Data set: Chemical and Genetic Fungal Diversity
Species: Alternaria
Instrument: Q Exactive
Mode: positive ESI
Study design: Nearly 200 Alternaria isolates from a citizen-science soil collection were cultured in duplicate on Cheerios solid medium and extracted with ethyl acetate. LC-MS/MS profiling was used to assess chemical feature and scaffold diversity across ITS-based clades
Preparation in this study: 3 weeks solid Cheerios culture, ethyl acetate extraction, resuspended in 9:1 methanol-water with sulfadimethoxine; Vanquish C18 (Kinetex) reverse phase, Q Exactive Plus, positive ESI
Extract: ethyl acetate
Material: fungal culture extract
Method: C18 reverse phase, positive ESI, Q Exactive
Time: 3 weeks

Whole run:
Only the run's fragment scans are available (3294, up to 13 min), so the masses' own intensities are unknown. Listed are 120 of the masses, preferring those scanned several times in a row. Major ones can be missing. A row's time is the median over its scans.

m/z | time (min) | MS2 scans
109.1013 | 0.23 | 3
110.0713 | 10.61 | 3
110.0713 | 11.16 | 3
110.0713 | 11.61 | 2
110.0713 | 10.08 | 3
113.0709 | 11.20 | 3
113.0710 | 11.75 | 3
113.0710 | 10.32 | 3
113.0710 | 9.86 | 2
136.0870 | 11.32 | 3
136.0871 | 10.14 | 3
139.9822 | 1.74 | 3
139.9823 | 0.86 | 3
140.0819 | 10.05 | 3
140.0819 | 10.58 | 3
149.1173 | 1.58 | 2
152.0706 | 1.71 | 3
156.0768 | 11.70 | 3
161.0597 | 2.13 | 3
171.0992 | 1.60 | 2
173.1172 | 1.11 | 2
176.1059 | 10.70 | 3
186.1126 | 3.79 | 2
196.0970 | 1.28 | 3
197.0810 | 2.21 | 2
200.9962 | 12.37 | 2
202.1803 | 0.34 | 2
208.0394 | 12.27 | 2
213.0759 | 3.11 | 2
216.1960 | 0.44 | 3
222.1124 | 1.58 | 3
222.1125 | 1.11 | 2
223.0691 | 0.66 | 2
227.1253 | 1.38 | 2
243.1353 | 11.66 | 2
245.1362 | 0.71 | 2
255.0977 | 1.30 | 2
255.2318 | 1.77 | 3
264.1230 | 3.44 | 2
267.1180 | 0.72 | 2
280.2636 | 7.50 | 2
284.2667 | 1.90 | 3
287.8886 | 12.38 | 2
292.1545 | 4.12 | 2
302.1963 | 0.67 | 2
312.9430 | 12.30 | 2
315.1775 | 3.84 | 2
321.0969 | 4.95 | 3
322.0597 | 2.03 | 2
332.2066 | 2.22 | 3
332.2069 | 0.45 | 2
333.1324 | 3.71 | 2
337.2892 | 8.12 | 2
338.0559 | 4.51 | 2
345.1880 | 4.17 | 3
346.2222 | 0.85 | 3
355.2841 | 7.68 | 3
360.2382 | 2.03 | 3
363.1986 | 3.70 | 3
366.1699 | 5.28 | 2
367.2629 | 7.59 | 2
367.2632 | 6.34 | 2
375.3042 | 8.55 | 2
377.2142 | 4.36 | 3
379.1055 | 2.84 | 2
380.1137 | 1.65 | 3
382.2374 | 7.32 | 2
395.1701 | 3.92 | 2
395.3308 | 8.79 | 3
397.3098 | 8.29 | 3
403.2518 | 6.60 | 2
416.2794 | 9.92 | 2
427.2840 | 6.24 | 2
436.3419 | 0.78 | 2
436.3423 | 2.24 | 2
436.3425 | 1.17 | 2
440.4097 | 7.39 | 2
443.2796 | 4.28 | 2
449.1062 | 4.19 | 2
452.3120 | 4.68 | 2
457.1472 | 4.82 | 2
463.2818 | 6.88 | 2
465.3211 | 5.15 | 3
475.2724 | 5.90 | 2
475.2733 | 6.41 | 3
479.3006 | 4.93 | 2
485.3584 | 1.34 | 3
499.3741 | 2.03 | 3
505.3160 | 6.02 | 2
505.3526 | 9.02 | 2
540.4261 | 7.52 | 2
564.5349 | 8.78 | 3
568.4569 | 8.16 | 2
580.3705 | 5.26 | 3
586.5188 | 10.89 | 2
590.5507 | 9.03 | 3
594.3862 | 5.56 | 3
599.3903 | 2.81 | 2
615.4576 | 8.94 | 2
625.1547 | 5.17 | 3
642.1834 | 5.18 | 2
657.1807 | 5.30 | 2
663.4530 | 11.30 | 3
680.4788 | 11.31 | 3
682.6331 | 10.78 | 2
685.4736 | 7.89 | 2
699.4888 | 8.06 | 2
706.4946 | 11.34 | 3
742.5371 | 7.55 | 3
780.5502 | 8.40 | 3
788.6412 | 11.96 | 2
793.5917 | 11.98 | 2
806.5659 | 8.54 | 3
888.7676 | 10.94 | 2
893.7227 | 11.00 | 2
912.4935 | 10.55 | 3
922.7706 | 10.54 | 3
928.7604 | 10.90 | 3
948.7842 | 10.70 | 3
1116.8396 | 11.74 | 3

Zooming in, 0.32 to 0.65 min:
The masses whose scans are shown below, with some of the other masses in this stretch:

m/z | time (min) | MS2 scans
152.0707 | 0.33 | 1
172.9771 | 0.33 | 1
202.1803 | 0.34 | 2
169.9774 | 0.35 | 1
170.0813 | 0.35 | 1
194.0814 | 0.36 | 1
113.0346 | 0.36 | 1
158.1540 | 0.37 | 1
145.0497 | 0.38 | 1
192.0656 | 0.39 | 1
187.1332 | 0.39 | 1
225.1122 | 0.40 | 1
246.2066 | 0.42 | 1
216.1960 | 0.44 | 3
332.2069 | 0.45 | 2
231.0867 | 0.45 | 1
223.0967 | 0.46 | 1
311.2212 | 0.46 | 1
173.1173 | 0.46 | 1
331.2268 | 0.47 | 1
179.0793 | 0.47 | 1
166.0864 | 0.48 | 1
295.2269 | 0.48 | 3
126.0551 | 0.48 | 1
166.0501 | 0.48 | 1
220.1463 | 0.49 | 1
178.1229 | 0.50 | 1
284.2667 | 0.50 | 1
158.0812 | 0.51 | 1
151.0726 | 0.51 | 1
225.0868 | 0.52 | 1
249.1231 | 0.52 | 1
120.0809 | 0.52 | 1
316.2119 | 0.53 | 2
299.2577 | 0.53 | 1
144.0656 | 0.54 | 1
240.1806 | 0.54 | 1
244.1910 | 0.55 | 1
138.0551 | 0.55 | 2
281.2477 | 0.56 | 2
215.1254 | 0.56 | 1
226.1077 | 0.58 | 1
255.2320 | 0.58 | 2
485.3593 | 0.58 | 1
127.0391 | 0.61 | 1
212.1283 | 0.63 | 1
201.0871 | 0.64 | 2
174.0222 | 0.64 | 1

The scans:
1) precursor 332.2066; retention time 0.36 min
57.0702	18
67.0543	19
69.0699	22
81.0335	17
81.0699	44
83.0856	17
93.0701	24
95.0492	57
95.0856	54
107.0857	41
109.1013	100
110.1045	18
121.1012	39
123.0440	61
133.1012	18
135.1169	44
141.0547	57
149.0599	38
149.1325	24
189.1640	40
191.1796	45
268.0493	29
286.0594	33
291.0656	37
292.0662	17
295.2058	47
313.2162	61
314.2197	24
Fragment formulas: 191.1796 C14H23+, 141.0547 C7H9O3+, 123.0440 C7H7O2+, 109.1013 C8H13+, 95.0856 C7H11+, 95.0492 C6H7O+. C16H30NO6+; most likely C16H26O6 as [M+NH4]+. No structure assigned. Estimated probability 0.84.

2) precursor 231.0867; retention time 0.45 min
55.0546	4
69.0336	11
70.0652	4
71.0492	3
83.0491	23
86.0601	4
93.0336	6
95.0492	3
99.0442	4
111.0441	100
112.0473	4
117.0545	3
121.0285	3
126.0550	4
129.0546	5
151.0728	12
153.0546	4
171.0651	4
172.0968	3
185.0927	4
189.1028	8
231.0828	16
C10H15O6+; most likely C10H14O6 as [M+H]+. No structure assigned. Estimated probability 0.73.
Possible structures for C10H14O6 [M+H]+ (probability):
CC(=O)OC1COC2C(OC(C)=O)COC12 (26%)
CC(=O)OCC1OC(O)C=CC1OC(C)=O (7%)
CC(=O)OC1CC2OCC(O2)C1OC(C)=O (7%)
CC(=O)OC1CC(OC(C)=O)C2OCC1O2 (6%)
CC(=O)OC1COC2COC1C2OC(C)=O (3%)
something else (51%)

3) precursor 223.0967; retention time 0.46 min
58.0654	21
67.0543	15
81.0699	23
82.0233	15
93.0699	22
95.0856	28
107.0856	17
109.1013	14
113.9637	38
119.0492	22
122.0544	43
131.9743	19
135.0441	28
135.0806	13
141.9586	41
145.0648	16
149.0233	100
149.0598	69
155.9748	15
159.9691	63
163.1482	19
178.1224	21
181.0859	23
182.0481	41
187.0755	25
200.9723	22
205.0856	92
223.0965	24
C12H15O4+; most likely C12H14O4 as [M+H]+. No structure assigned. Estimated probability 0.94.

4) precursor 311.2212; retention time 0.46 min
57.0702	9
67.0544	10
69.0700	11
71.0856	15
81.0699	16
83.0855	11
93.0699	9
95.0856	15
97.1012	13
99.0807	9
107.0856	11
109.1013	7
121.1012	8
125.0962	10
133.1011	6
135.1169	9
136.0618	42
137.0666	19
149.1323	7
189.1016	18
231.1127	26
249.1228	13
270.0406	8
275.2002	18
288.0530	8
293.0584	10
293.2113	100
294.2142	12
Fragment formulas: 293.2113 C18H29O3+, 275.2002 C18H27O2+, 81.0699 C6H9+. Composition C18H31O4+; not identified further. Estimated probability 0.94.

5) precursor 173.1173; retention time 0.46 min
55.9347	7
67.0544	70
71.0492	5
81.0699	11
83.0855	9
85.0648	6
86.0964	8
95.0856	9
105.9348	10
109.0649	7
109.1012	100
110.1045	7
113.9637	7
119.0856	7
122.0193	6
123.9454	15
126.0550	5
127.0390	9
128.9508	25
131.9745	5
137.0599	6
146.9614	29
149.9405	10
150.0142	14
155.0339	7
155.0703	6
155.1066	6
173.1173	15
Assigned product ions: 109.1012 C8H13+, 81.0699 C6H9+, 67.0544 C5H7+. C9H17O3+; most likely C9H16O3 as [M+H]+. No structure assigned. Estimated probability 0.98.

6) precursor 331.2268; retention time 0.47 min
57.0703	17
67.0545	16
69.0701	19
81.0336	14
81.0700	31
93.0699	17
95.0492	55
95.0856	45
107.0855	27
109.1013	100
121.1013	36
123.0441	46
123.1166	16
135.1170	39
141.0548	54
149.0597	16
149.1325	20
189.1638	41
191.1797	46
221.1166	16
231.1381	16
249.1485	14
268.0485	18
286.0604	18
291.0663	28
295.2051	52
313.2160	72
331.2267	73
Peaks explained: 313.2160 C21H29O2+, 141.0548 C7H9O3+, 109.1013 C8H13+, 95.0492 C6H7O+. Composition C21H31O3+; not identified further. Estimated probability 1.00.

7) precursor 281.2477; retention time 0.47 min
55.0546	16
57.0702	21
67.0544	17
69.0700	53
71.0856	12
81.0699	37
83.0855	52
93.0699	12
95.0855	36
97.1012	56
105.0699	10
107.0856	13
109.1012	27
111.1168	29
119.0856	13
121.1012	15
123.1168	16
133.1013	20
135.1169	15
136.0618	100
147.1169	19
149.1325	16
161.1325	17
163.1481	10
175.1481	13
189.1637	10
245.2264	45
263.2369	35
Composition C18H33O2+; not identified further. Estimated probability 1.00.

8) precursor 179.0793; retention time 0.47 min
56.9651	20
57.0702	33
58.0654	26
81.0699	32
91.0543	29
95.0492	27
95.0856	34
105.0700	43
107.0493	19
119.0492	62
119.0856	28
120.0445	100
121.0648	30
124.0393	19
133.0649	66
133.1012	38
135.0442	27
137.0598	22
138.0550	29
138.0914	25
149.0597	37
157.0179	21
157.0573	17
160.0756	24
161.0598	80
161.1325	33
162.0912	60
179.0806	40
Ion formula probably C7H12N2NaO2+. This ion alone may not settle the call.

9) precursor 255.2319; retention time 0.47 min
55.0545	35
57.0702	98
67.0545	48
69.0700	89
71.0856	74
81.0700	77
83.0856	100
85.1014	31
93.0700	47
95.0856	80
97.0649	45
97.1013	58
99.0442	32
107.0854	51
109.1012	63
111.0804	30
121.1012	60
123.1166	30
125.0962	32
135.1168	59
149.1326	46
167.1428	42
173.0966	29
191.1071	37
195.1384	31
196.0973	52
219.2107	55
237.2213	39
Composition C16H31O2+; not identified further. Estimated probability 1.00. Class: Fatty Acyls.

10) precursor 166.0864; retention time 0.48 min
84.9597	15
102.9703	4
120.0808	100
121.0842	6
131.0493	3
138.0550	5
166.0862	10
Composition C9H12NO2+; not identified further. Estimated probability 1.00.

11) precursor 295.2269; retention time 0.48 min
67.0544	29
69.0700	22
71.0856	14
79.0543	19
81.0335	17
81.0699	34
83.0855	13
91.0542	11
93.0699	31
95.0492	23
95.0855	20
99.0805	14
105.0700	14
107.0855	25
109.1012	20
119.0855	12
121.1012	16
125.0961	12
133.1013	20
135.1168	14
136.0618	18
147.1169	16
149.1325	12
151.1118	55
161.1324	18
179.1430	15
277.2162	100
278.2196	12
Fragment formulas: 277.2162 C18H29O2+, 151.1118 C10H15O+, 107.0855 C8H11+, 93.0699 C7H9+, 81.0699 C6H9+, 67.0544 C5H7+. Tentatively the lipid FA 18:3;O (C18H30O3, [M+H]+). Estimated probability 0.56.

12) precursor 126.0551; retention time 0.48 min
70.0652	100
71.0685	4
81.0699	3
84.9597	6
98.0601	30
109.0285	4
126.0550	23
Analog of 4-Methylcatechol (Cc1ccc(O)c(O)c1); mass difference +0.9952, +N -CH. That gives C6H7NO2 ([M+H]+). Treat the relationship as a lead only.

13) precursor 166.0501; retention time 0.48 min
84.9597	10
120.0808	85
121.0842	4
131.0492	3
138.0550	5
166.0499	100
Ion formula probably C8H8NO3+. A better scan would help confirm this.

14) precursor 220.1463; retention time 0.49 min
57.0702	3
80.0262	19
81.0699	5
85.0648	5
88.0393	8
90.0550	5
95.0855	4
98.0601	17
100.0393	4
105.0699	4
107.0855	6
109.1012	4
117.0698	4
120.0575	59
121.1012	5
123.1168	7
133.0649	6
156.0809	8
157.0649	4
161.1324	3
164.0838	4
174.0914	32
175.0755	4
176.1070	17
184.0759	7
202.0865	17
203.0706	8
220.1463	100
Ion formula probably C11H23ClNO+. A better scan would help confirm this.

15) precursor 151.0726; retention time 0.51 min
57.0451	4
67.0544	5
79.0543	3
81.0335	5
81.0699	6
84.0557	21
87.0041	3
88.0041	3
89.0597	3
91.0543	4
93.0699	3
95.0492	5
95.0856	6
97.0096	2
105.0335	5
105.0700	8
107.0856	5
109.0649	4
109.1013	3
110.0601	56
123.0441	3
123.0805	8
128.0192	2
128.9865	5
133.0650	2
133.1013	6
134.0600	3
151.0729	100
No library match. Formula: undetermined. Fragments with one fitting formula: 110.0601 C6H8NO+, 95.0856 C7H11+, 95.0492 C6H7O+, 84.0557 C3H6N3+, 81.0699 C6H9+.

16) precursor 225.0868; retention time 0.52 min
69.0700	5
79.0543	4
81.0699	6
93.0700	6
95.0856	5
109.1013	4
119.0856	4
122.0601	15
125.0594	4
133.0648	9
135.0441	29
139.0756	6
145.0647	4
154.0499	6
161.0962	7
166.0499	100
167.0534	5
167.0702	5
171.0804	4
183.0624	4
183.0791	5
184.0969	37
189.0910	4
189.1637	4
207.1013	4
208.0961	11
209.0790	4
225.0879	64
Assigned ions: 166.0499 C8H8NO3+, 135.0441 C8H7O2+, 133.0648 C9H9O+, 122.0601 C7H8NO+. Ion formula probably C10H13N2O4+. Estimated probability 0.59.

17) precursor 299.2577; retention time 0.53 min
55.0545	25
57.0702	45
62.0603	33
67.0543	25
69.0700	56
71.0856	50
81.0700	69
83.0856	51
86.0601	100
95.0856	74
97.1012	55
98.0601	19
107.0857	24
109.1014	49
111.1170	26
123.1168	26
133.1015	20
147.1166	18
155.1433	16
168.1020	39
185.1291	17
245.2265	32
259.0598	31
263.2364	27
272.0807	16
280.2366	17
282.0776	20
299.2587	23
Fragments: 95.0856 C7H11+, 81.0700 C6H9+, 69.0700 C5H9+. Composition C18H35O3+; not identified further. Estimated probability 1.00.

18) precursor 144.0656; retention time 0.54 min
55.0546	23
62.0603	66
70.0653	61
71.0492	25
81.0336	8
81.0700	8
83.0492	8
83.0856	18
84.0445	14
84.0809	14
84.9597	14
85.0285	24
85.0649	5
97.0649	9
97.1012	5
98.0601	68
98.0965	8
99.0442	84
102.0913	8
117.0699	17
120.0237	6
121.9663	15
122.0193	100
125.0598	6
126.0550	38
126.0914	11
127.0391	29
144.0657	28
Assigned product ions: 99.0442 C5H7O2+, 98.0601 C5H8NO+, 70.0653 C4H8N+, 62.0603 C2H8NO+. Composition C6H10NO3+; not identified further. Estimated probability 0.99.

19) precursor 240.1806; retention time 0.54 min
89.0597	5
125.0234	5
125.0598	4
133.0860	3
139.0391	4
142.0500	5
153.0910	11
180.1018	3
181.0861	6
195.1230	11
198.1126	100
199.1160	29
Ion formula probably C10H26NO5+. A better scan would help confirm this. Some main peaks are unassigned, so the spectrum may be mixed.

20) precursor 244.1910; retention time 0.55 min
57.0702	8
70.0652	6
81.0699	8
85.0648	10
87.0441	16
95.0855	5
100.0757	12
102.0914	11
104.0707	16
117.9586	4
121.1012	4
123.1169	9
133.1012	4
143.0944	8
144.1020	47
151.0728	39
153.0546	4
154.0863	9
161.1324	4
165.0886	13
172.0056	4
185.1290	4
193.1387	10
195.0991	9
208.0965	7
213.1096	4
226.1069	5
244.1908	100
C13H26NO3+; most likely C13H25NO3 as [M+H]+. No structure assigned. Estimated probability 0.84.
Possible structures for C13H25NO3 [M+H]+ (probability):
CC(=O)OCCN1C(C)(C)CC(O)CC1(C)C (in silico) (9%)
CC1(C)CC(O)CC(C)(C)N1CCCC(=O)O (3%)
something else (88%)

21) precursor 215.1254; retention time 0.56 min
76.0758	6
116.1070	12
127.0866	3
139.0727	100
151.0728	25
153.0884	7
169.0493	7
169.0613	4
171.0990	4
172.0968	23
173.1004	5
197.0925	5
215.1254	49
[M+H]+ of C7H14N6O2; best candidate, uncertain: 2-N,4-N-bis(methoxymethyl)-1,3,5-triazine-2,4,6-triamine, COCNc1nc(N)nc(NCOC)n1. Estimated probability 0.66.
Possible structures for C7H14N6O2 [M+H]+ (probability):
2-N,4-N-bis(methoxymethyl)-1,3,5-triazine-2,4,6-triamine, COCNc1nc(N)nc(NCOC)n1 (66%)
2-N,2-N-bis(methoxymethyl)-1,3,5-triazine-2,4,6-triamine, COCN(COC)c1nc(N)nc(N)n1 (10%)
something else (24%)

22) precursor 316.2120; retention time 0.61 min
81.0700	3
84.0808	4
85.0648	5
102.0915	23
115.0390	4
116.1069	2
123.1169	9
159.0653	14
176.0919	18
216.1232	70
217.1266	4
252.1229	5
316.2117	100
Fragments: 216.1232 C10H18NO4+, 176.0919 C7H14NO4+, 102.0915 C5H12NO+. [M+H]+ of C16H29NO5; best candidate, uncertain: COC(=O)CCC(=O)OCCN1C(C)(C)CC(O)CC1(C)C. Estimated probability 0.64.
Possible structures for C16H29NO5 [M+H]+ (probability):
COC(=O)CCC(=O)OCCN1C(C)(C)CC(O)CC1(C)C (64%)
C=C(CC(=O)OC)OOCCN1C(C)(C)CC(O)CC1(C)C (6%)
COC(=O)CCC(=O)OCCN1C(C)(C)CCC(O)C1(C)C (3%)
something else (27%)

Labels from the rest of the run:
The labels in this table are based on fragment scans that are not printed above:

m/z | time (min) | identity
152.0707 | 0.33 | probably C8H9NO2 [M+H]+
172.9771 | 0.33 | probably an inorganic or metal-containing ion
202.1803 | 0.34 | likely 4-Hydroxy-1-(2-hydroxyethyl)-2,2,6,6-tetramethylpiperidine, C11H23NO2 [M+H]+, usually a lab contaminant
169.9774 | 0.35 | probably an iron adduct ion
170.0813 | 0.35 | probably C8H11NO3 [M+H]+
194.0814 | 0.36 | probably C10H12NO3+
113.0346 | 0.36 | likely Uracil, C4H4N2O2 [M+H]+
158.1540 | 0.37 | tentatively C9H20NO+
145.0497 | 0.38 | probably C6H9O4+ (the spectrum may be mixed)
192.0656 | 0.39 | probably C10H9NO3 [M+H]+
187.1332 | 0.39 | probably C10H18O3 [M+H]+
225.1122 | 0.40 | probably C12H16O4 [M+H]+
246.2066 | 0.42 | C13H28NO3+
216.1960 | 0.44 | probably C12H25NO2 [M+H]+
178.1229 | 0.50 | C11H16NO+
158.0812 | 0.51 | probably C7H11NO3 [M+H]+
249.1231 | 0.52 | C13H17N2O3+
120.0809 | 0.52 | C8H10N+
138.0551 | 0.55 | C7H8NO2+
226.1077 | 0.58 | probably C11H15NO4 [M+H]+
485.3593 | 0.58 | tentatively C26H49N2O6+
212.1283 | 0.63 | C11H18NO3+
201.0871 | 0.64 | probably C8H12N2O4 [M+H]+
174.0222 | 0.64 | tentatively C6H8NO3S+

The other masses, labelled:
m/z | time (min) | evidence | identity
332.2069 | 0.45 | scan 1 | probably C16H26O6 [M+NH4]+
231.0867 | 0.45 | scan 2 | probably C10H14O6 [M+H]+
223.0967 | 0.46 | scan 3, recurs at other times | probably C12H14O4 [M+H]+ (perhaps background, or a peak's tail)
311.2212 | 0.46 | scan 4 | C18H31O4+
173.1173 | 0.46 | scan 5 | probably C9H16O3 [M+H]+
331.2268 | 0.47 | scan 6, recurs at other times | C21H31O3+ (perhaps background, or a peak's tail)
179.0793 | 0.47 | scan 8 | tentatively C7H12N2NaO2+
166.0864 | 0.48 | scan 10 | C9H12NO2+
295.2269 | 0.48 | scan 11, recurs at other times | tentatively FA 18:3;O, C18H30O3 [M+H]+ (perhaps background, or a peak's tail)
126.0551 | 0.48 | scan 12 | probably C6H7NO2 [M+H]+
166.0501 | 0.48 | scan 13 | tentatively C8H8NO3+
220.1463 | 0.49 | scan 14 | tentatively C11H23ClNO+
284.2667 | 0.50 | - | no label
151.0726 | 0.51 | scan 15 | no label
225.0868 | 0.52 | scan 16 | tentatively C10H13N2O4+
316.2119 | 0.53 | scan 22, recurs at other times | tentatively COC(=O)CCC(=O)OCCN1C(C)(C)CC(O)CC1(C)C, C16H29NO5 [M+H]+, usually a lab contaminant (perhaps background, or a peak's tail)
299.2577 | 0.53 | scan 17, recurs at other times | C18H35O3+ (perhaps background, or a peak's tail)
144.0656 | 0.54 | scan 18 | C6H10NO3+
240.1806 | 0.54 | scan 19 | tentatively C10H26NO5+ (the spectrum may be mixed)
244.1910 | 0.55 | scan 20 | probably C13H25NO3 [M+H]+
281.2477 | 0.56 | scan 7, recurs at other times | C18H33O2+ (perhaps background, or a peak's tail)
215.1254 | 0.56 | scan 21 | tentatively 2-N,4-N-bis(methoxymethyl)-1,3,5-triazine-2,4,6-triamine, C7H14N6O2 [M+H]+, usually a lab contaminant
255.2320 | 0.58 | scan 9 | C16H31O2+
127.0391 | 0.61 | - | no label